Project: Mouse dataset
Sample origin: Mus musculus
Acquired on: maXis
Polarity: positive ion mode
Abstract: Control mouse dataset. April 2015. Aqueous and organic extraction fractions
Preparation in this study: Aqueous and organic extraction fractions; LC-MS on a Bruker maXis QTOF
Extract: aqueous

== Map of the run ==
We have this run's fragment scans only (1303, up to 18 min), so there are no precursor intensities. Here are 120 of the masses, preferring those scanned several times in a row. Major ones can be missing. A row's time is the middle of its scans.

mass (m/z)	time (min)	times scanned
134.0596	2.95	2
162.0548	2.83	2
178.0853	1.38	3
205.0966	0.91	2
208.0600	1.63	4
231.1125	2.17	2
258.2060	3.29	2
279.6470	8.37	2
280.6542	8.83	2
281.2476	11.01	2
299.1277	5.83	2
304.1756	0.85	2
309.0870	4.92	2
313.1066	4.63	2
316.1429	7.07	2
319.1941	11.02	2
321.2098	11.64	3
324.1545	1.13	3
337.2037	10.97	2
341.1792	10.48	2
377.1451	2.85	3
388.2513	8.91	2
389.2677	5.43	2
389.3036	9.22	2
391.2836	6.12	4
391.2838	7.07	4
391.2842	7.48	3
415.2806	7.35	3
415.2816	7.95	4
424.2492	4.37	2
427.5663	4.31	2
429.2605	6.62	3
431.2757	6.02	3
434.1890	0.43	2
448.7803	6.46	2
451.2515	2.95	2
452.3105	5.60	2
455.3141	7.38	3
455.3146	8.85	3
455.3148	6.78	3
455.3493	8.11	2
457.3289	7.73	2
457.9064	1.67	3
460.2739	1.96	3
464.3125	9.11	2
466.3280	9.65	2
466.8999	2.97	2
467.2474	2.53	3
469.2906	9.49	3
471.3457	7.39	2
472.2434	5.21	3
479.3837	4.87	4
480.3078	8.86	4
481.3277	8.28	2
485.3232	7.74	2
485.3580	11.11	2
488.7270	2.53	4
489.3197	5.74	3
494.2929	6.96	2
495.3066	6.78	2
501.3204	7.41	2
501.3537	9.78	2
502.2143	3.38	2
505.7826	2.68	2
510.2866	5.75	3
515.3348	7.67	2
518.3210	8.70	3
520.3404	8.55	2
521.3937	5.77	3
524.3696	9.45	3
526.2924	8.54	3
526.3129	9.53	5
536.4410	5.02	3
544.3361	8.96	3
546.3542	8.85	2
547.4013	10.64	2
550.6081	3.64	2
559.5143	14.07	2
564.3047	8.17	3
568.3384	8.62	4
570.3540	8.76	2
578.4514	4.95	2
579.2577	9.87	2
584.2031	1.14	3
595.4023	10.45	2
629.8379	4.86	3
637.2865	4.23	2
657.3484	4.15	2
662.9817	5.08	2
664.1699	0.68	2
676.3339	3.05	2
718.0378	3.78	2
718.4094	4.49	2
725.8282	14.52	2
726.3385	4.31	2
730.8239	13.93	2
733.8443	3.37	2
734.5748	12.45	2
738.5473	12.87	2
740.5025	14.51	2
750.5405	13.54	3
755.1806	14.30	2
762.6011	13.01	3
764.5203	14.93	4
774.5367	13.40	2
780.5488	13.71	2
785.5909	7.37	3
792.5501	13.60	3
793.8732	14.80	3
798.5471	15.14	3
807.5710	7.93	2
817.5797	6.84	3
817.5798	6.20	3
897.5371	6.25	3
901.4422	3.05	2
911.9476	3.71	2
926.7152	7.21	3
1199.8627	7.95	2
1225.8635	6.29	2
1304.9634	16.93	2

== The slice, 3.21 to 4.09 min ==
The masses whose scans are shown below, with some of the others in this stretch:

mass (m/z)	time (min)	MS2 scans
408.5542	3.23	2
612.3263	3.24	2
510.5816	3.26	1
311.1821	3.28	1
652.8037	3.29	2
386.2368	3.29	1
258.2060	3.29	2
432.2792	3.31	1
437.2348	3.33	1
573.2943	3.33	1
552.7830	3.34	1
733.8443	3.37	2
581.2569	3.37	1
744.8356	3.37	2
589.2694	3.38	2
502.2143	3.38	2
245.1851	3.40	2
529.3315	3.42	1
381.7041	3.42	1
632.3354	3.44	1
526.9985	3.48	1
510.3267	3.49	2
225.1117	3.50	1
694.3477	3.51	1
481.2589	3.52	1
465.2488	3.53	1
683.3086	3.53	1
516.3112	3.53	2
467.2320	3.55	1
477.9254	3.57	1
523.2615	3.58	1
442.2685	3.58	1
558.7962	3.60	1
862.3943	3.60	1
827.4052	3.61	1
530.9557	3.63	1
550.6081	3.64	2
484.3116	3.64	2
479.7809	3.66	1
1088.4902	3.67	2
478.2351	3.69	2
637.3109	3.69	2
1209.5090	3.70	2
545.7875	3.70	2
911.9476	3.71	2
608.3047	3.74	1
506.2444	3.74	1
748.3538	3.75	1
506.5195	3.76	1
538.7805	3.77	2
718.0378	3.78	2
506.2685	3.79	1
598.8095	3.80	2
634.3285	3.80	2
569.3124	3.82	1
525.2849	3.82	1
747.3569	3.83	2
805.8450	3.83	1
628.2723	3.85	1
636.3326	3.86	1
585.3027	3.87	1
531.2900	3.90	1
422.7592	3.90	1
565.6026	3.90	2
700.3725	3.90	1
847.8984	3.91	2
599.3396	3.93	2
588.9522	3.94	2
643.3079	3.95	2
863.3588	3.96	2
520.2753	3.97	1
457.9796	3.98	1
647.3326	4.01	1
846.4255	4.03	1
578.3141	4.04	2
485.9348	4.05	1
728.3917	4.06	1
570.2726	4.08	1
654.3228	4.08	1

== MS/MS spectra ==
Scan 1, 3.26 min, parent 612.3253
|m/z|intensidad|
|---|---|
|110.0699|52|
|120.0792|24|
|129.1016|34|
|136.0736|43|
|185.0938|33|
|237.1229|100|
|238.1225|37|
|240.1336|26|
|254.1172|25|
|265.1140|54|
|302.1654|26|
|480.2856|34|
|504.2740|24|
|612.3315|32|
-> Not annotated.

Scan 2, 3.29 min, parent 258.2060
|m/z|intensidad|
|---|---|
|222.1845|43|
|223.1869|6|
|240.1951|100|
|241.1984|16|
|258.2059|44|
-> Assigned product ions: 240.1951 C14H26NO2+, 222.1845 C14H24NO+. C14H28NO3+; most likely C14H27NO3 as [M+H]+. No structure assigned. (p = 0.92).
Ranked candidates for C14H27NO3 [M+H]+:
  CC1NC(CCCCCCCC(=O)O)CCC1O, p=0.21
  none of these, p=0.79

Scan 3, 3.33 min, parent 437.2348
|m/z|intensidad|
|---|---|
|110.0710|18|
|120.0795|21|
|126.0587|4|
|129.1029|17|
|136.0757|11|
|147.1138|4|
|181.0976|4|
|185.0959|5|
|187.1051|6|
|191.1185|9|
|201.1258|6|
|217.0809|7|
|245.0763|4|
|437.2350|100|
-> By mass alone: 136.0757 C8H10NO+. Commonly read as 136.0757 (tyrosine immonium), though other structures fit.

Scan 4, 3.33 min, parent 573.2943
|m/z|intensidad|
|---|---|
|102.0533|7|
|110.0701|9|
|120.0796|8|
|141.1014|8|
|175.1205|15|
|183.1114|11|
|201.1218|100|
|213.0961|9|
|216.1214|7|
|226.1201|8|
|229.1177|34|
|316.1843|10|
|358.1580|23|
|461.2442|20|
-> By mass alone: 120.0796 C8H10N+, 102.0533 C4H8NO2+.

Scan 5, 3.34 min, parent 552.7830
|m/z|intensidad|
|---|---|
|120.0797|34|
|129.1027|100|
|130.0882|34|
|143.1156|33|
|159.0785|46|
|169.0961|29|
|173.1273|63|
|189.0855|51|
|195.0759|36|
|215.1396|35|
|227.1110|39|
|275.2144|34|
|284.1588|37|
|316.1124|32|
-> By mass alone: 120.0797 C8H10N+. Commonly read as 120.0797 (phenylalanine immonium), though other structures fit.

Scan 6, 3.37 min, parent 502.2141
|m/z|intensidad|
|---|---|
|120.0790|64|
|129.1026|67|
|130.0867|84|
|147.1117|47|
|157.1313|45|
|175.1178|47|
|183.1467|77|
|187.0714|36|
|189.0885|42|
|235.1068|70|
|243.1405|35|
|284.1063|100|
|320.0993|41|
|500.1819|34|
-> By mass alone: 147.1117 C6H15N2O2+, 130.0867 C6H12NO2+.

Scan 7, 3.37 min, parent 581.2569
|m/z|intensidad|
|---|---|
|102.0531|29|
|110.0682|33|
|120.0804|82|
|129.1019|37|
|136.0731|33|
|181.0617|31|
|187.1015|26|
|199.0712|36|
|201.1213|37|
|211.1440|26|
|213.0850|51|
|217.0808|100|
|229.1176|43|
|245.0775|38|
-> By mass alone: 120.0804 C8H10N+. Commonly read as 120.0804 (phenylalanine immonium), though other structures fit.

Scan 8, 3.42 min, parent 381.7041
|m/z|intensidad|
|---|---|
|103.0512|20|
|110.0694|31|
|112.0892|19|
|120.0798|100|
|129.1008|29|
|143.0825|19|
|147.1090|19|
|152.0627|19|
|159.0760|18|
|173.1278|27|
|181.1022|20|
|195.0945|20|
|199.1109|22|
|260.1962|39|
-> By mass alone: 120.0798 C8H10N+. Commonly read as 120.0798 (phenylalanine immonium), though other structures fit.

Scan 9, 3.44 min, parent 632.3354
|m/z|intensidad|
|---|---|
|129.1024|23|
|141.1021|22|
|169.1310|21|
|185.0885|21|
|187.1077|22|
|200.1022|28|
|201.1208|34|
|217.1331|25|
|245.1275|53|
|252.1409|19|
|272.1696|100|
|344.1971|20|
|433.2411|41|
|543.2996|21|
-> By mass alone: 141.1021 C7H13N2O+.

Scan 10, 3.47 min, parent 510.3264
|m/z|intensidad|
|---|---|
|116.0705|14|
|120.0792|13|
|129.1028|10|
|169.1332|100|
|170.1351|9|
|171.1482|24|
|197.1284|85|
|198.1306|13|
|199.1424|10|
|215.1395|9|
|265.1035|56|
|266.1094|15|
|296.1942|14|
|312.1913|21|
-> Peaks explained: 312.1913 C15H26N3O4+, 296.1942 C15H26N3O3+, 197.1284 C10H17N2O2+, 171.1482 C9H19N2O+, 169.1332 C9H17N2O+, 116.0705 C5H10NO2+. C25H44N5O6+; most likely C25H43N5O6 as [M+H]+. No structure assigned. (p = 0.93).
Ranked candidates for C25H43N5O6 [M+H]+:
  CC(C)C(N)C(=O)NC(C(=O)N1CCCC1C(=O)NC(C(=O)N1CCCC1C(=O)O)C(C)C)C(C)C, p=0.47
  CC(C)C(NC(=O)C1CCCN1)C(=O)NC(C(=O)NC(C(=O)N1CCCC1C(=O)O)C(C)C)C(C)C (in silico), p=0.03
  none of these, p=0.50

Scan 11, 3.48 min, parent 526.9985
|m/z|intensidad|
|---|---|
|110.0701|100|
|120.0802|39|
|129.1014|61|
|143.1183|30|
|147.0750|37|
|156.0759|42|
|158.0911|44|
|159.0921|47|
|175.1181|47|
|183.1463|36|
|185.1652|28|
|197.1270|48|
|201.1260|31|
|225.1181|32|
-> By mass alone: 147.0750 C5H11N2O3+, 143.1183 C7H15N2O+, 120.0802 C8H10N+. Commonly read as 120.0802 (phenylalanine immonium), though other structures fit.

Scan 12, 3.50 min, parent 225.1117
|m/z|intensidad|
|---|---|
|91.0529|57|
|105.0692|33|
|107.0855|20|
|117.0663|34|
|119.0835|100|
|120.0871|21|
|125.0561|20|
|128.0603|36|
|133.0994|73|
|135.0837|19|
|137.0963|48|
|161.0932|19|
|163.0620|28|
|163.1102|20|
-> Composition C12H17O4+; not identified further. Much of the strong signal is not assigned to this ion.

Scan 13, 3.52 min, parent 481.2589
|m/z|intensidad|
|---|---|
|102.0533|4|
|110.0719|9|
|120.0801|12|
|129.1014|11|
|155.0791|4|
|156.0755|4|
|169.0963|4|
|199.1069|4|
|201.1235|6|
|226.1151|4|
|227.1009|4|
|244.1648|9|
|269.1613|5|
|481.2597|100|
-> By mass alone: 120.0801 C8H10N+, 102.0533 C4H8NO2+. Commonly read as 120.0801 (phenylalanine immonium), though other structures fit.

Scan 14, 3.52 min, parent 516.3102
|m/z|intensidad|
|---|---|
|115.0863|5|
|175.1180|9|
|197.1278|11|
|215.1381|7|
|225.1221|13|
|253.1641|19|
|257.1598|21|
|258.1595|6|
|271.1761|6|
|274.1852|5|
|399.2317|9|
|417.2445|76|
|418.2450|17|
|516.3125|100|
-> C22H42N7O7+; most likely C22H41N7O7 as [M+H]+. No structure assigned. This scan alone may not settle the call. (p = 0.83)

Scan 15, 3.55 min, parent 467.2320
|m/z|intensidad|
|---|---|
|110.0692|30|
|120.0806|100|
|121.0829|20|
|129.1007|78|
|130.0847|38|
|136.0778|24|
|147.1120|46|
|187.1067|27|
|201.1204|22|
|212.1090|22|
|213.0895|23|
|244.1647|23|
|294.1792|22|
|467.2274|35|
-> By mass alone: 120.0806 C8H10N+. Commonly read as 120.0806 (phenylalanine immonium), though other structures fit.

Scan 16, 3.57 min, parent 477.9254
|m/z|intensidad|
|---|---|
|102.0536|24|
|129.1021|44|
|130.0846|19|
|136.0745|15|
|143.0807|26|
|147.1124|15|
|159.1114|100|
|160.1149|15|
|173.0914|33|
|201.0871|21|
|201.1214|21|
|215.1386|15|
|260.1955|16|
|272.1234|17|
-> By mass alone: 102.0536 C4H8NO2+.

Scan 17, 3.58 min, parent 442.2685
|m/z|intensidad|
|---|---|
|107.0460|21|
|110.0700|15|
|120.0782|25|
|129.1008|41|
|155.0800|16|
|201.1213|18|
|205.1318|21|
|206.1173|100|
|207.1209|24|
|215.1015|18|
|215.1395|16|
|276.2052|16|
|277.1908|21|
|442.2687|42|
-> Ion formula probably C25H36N3O4+. This scan alone may not settle the call. (p = 0.75)

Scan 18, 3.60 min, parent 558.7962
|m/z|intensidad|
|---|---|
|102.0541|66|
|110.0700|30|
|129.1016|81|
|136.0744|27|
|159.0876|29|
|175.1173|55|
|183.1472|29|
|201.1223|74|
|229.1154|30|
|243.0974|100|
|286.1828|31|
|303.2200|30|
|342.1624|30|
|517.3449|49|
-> By mass alone: 102.0541 C4H8NO2+.

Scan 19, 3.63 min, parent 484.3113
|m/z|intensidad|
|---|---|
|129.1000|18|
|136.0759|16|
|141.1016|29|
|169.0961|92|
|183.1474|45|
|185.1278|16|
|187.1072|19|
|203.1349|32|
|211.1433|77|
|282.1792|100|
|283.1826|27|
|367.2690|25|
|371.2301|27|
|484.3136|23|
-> Assigned product ions: 282.1792 C14H24N3O3+, 211.1433 C11H19N2O2+, 169.0961 C8H13N2O2+. C23H42N5O6+; most likely C23H41N5O6 as [M+H]+. No structure assigned. (p = 0.92) Class: Polypeptides.

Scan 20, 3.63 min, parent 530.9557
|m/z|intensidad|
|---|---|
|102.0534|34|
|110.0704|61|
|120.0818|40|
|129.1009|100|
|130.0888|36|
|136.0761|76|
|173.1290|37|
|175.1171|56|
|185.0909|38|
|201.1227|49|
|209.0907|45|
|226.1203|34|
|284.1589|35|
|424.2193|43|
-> By mass alone: 136.0761 C8H10NO+, 102.0534 C4H8NO2+. Commonly read as 136.0761 (tyrosine immonium), though other structures fit.

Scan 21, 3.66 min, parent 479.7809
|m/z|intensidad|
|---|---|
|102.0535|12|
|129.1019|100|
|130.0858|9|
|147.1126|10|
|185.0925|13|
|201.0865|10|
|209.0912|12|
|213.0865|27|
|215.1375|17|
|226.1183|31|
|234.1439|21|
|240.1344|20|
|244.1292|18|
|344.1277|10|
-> By mass alone: 102.0535 C4H8NO2+.

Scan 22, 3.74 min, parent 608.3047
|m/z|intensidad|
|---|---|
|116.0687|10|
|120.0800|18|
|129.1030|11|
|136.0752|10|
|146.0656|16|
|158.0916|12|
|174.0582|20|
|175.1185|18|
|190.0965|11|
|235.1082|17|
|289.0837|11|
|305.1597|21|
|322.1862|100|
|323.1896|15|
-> C27H42N7O9+; most likely C27H41N7O9 as [M+H]+. No structure assigned. This scan alone may not settle the call. (p = 0.87)

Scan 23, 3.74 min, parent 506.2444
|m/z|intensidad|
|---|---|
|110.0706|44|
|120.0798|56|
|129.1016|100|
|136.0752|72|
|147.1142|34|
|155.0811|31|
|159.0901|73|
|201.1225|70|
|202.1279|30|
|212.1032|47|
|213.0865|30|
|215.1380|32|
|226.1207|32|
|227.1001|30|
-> By mass alone: 120.0798 C8H10N+. Commonly read as 120.0798 (phenylalanine immonium), though other structures fit.

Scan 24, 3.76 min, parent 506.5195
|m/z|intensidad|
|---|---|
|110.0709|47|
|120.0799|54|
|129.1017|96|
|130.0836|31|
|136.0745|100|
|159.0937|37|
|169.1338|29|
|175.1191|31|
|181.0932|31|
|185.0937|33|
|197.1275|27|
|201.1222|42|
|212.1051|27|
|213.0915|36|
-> By mass alone: 169.1338 C9H17N2O+, 120.0799 C8H10N+. Commonly read as 120.0799 (phenylalanine immonium), though other structures fit.

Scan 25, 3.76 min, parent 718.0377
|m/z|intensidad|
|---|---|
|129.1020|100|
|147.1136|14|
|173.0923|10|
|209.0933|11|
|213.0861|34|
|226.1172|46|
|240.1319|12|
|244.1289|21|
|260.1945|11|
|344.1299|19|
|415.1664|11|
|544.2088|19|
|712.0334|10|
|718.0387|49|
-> No annotation.

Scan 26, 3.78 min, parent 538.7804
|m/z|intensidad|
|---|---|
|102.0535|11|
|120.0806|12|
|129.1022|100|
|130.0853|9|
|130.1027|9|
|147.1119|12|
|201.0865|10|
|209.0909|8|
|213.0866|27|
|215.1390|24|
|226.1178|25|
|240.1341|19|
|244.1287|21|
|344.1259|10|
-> By mass alone: 120.0806 C8H10N+, 102.0535 C4H8NO2+.

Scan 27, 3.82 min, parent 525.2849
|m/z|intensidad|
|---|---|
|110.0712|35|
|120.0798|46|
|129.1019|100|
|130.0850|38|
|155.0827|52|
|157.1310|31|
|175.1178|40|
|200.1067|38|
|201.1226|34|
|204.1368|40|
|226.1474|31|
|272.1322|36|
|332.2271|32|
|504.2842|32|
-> By mass alone: 120.0798 C8H10N+. Commonly read as 120.0798 (phenylalanine immonium), though other structures fit.

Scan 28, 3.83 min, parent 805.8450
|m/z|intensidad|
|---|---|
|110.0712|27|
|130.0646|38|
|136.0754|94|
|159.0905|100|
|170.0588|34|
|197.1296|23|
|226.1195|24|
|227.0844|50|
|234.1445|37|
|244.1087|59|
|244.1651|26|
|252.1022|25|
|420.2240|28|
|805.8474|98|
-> By mass alone: 159.0905 C10H11N2+, 130.0646 C9H8N+. Commonly read as 159.0905 (tryptophan immonium), 130.0646 (indole methylene), though other structures fit.

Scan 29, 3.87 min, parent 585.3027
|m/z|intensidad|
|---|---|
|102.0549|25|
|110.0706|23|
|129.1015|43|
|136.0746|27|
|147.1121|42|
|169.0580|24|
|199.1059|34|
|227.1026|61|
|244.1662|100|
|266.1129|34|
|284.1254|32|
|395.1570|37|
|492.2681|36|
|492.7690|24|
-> By mass alone: 102.0549 C4H8NO2+.

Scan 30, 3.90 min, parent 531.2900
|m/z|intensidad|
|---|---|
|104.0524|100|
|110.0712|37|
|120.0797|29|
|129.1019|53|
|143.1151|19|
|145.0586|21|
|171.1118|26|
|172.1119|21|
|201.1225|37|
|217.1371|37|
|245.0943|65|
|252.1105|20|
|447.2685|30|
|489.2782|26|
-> Losses from the precursor: C2H2O to 489.2782. By mass alone: 172.1119 C12H14N+, 120.0797 C8H10N+. Commonly read as 120.0797 (phenylalanine immonium), though other structures fit.

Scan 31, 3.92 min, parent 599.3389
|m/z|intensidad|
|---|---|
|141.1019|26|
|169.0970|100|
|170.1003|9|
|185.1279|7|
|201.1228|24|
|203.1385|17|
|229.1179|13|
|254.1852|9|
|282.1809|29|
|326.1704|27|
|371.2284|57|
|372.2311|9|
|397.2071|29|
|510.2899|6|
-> Fragment formulas: 397.2071 C18H29N4O6+, 169.0970 C8H13N2O2+. C27H47N6O9+; most likely C27H46N6O9 as [M+H]+. No structure assigned. (p = 0.99) Class: Polypeptides.

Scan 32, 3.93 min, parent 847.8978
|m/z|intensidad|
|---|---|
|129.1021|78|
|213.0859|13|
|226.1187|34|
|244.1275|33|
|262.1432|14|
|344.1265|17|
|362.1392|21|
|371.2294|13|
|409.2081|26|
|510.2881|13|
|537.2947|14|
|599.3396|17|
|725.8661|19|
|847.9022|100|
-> Not annotated.

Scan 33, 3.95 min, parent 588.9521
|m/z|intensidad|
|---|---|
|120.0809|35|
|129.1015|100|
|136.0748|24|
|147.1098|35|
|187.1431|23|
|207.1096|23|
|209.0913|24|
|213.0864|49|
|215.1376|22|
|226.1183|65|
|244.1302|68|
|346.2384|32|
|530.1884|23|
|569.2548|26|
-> By mass alone: 120.0809 C8H10N+. Commonly read as 120.0809 (phenylalanine immonium), though other structures fit.

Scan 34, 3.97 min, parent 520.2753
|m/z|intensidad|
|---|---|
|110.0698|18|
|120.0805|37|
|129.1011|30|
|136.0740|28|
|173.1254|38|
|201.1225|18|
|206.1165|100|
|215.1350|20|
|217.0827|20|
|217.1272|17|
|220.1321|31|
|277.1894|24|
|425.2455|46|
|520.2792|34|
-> By mass alone: 120.0805 C8H10N+. Commonly read as 120.0805 (phenylalanine immonium), though other structures fit.

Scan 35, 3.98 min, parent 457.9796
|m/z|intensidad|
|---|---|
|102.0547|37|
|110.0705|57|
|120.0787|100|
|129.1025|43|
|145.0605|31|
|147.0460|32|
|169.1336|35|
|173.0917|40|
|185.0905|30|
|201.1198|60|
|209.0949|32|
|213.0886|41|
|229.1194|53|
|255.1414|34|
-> By mass alone: 169.1336 C9H17N2O+, 102.0547 C4H8NO2+.

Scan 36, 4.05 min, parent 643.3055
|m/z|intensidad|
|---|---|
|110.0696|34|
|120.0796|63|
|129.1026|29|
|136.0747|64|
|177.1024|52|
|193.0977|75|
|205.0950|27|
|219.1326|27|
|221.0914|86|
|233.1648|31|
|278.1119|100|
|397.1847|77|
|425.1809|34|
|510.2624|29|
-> Appears at about the same time as scan 31, and the two masses fit one molecule, C27H46N6O9, as [M+H]+ there and [M+2Na-H]+ here. From this scan alone: Assigned product ions: 278.1119 C13H16N3O4+, 221.0914 C11H13N2O3+. C31H43N6O9+; most likely C31H42N6O9 as [M+H]+. No structure assigned. (p = 0.77)

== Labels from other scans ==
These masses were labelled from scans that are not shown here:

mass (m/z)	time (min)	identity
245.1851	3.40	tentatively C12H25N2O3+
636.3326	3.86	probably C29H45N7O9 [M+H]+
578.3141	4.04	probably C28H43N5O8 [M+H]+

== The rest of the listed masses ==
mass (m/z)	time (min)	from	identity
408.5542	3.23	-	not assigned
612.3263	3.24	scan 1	not assigned
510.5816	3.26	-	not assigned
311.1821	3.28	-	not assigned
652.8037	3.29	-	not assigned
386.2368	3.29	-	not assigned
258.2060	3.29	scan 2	probably C14H27NO3 [M+H]+
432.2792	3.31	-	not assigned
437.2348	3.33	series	probably a PEG-type polymer or detergent, one of a series with steps of C2H4O
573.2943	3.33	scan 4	not assigned
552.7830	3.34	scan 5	not assigned
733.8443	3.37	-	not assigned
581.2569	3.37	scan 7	not assigned
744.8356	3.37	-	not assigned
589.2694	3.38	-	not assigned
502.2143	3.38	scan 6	not assigned
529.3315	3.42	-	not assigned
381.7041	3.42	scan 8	not assigned
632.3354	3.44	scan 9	not assigned
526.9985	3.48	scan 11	not assigned
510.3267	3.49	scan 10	probably C25H43N5O6 [M+H]+
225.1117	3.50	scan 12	probably C12H17O4+ (the spectrum may be mixed)
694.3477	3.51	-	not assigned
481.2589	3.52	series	probably a PEG-type polymer or detergent, one of a series with steps of C2H4O
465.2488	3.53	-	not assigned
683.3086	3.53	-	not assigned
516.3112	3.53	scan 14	probably C22H41N7O7 [M+H]+
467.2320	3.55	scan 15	not assigned
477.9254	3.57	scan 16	not assigned
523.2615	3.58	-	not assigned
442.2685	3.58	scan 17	tentatively C25H36N3O4+
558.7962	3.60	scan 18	not assigned
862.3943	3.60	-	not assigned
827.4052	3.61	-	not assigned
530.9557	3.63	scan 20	not assigned
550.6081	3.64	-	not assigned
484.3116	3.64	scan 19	probably C23H41N5O6 [M+H]+
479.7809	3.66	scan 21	not assigned
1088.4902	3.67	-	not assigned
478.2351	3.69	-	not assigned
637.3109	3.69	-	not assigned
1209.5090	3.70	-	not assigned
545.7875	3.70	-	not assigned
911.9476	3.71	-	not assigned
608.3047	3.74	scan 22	probably C27H41N7O9 [M+H]+
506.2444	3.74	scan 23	not assigned
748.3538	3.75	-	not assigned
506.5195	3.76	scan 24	not assigned
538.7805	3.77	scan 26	not assigned
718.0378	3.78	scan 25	not assigned
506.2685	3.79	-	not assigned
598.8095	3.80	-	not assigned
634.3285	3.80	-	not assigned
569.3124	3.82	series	probably a PEG-type polymer or detergent, one of a series with steps of C2H4O
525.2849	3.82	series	probably a PEG-type polymer or detergent, one of a series with steps of C2H4O
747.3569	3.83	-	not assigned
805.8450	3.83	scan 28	not assigned
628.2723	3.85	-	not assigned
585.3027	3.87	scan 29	not assigned
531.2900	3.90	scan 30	not assigned
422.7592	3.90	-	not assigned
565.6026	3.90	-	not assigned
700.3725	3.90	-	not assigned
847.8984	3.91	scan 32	not assigned
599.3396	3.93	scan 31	probably C27H46N6O9 [M+H]+
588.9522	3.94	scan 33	not assigned
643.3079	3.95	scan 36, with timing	probably C31H42N6O9 [M+H]+, though it may just be [M+2Na-H]+ of the molecule that gives 599.3396 (C27H46N6O9)
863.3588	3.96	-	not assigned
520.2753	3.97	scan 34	not assigned
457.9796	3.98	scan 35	not assigned
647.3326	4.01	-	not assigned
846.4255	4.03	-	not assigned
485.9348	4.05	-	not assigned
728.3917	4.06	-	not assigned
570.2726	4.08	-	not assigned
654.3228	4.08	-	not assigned